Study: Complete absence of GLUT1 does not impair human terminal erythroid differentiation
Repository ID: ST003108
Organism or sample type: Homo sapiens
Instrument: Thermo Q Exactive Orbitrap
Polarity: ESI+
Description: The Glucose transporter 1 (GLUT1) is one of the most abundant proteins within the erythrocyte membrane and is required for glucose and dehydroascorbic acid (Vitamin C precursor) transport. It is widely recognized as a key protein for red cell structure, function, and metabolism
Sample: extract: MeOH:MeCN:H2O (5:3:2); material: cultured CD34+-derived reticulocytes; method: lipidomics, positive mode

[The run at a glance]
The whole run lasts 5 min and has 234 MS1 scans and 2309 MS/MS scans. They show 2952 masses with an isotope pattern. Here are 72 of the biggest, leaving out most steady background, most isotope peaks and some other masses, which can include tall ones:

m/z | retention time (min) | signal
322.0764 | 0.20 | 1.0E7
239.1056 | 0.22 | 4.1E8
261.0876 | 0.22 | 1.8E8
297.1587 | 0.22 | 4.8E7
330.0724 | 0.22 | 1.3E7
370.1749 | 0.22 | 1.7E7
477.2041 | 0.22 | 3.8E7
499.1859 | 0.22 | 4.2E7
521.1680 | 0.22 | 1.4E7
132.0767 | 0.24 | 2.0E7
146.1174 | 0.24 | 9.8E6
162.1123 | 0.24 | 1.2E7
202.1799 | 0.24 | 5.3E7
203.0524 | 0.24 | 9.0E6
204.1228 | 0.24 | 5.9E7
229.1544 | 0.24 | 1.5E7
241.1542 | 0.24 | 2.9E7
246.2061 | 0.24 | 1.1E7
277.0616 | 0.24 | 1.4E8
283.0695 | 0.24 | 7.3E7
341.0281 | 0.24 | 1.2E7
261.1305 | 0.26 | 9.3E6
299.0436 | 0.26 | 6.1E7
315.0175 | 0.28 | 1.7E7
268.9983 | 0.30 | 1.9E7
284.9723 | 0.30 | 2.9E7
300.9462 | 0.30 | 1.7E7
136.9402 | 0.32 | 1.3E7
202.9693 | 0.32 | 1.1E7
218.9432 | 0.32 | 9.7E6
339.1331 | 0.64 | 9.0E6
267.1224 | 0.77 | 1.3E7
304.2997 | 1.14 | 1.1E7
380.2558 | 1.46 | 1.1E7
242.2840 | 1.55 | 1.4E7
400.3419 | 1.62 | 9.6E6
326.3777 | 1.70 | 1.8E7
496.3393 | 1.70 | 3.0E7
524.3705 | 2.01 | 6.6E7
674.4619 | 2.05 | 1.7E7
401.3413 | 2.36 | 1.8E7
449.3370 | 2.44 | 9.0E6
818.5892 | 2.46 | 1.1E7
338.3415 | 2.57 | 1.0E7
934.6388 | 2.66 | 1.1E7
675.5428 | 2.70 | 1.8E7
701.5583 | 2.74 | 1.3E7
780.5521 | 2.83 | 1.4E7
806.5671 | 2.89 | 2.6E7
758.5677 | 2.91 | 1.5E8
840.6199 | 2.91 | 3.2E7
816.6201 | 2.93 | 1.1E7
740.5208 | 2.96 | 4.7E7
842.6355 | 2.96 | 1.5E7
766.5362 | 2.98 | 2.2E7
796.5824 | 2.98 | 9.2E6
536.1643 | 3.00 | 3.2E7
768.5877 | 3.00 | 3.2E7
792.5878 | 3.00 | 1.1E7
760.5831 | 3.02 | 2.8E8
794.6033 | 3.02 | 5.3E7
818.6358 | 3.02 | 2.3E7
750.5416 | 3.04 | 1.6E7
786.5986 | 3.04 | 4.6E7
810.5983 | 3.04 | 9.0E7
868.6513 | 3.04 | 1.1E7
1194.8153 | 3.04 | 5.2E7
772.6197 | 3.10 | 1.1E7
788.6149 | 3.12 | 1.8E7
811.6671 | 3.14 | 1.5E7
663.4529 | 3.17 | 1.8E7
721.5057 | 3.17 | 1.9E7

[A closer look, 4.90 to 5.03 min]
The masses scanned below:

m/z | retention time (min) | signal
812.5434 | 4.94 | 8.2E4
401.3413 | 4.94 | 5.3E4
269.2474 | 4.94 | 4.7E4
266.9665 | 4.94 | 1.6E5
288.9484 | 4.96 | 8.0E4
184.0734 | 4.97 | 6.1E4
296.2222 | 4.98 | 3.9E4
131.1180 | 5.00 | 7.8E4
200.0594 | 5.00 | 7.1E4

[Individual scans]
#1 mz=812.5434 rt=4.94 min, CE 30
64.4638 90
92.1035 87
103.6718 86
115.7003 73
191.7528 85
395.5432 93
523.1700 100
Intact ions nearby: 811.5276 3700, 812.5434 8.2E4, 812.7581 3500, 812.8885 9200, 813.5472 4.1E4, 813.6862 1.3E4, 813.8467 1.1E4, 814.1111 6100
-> Ion formula probably C44H79NO10P+. A better scan would help confirm this. Much of the strong signal is not assigned to this ion.

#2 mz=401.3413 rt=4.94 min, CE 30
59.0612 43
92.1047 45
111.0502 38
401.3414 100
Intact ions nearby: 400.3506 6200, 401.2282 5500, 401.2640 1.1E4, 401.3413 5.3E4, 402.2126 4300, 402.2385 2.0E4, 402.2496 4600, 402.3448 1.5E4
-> Ion formula probably C27H45O2+. A better scan would help confirm this. Much of the strong signal is not assigned to this ion.

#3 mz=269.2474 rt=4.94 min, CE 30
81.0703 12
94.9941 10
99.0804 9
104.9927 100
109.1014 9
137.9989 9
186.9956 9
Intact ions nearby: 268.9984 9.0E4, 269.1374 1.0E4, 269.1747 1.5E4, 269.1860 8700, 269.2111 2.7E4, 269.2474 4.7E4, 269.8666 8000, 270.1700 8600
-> Fragments with one fitting formula: 109.1014 C8H13+, 99.0804 C6H11O+, 81.0703 C6H9+. The spectrum may be mixed.

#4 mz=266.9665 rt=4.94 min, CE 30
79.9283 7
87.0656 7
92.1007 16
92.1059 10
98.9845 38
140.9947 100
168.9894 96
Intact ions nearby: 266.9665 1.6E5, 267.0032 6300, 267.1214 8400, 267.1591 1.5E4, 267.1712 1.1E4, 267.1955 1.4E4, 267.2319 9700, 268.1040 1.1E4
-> Precursor loses H3PO4 to 168.9894. Tentatively 2,3-Bisphosphoglyceric acid, O=C(O)C(COP(=O)(O)O)OP(=O)(O)O or a related isomer (C3H8O10P2, [M+H]+). Estimated probability 0.61. Likely class: Organic phosphonic acids and derivatives.
Ranked candidates for C3H8O10P2 [M+H]+:
- 2,3-Bisphosphoglyceric acid, O=C(O)C(COP(=O)(O)O)OP(=O)(O)O, p=0.38
- 1,3-Bisphosphoglyceric acid, O=C(OP(=O)(O)O)C(O)COP(=O)(O)O, p=0.09
- (1,2-dihydroxy-3-oxo-3-phosphonooxypropyl)phosphonic acid, O=C(OP(=O)(O)O)C(O)C(O)P(=O)(O)O, p=0.03
- none of these, p=0.50

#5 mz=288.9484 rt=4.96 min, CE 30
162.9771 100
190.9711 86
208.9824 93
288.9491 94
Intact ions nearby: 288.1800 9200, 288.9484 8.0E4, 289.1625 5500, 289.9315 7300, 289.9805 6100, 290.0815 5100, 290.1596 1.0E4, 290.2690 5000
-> Precursor loses HPO3 to 208.9824, H3PO4 to 190.9711. Tentatively 2,3-Bisphosphoglyceric acid, O=C(O)C(COP(=O)(O)O)OP(=O)(O)O or a related isomer (C3H8O10P2, [M+Na]+). Estimated probability 0.59.

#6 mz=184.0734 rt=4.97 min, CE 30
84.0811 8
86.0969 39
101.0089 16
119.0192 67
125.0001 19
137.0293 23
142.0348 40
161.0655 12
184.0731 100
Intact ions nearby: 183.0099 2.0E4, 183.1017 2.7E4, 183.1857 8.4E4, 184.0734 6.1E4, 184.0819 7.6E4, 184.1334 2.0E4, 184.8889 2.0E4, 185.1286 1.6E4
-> Precursor loses H3PO4 to 86.0969. Composition C5H15NO4P+; not identified further. A better scan would help confirm this. The spectrum may be mixed.

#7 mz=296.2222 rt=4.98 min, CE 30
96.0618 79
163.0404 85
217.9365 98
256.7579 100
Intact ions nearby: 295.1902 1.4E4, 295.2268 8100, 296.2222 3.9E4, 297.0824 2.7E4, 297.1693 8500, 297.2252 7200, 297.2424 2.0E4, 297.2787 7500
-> Ion formula probably C17H30NO3+. Much of the strong signal is not assigned to this ion.

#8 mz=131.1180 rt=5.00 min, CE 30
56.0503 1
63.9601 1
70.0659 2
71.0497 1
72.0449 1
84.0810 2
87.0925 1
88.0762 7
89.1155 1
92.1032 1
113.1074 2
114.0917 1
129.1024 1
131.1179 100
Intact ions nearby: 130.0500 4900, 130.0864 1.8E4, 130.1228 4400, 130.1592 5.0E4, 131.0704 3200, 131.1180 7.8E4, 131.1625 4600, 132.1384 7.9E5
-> Precursor loses NH3 to 114.0917, H2O to 113.1074, C3H9N to 72.0449. [M+H]+ of C6H14N2O; probably 1-Piperazineethanol, OCCN1CCNCC1 or a near isomer. Estimated probability 0.80.
Ranked candidates for C6H14N2O [M+H]+:
- 1-Piperazineethanol, OCCN1CCNCC1, p=0.41
- none of these, p=0.59

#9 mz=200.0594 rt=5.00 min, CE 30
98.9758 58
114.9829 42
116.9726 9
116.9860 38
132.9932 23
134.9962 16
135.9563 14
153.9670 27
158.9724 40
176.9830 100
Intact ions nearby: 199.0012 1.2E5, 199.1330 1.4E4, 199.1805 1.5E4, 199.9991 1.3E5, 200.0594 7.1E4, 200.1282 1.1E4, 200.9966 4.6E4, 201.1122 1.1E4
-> Likely calcium adduct ion: CaC8H13N2Na+. Estimated probability 0.72. The spectrum may be mixed.

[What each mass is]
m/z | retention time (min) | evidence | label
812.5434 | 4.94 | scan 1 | tentatively C44H79NO10P+ (the spectrum may be mixed)
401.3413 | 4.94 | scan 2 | tentatively C27H45O2+ (the spectrum may be mixed)
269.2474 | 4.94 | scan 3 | not assigned
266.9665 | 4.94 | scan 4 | tentatively 2,3-Bisphosphoglyceric acid or an isomer, C3H8O10P2 [M+H]+
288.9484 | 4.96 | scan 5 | tentatively 2,3-Bisphosphoglyceric acid or an isomer, C3H8O10P2 [M+Na]+
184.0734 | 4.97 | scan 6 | probably C5H15NO4P+ (the spectrum may be mixed)
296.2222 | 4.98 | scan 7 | tentatively C17H30NO3+ (the spectrum may be mixed)
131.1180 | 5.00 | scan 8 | likely 1-Piperazineethanol or an isomer, C6H14N2O [M+H]+, usually a lab contaminant
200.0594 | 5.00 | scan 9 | probably a calcium adduct ion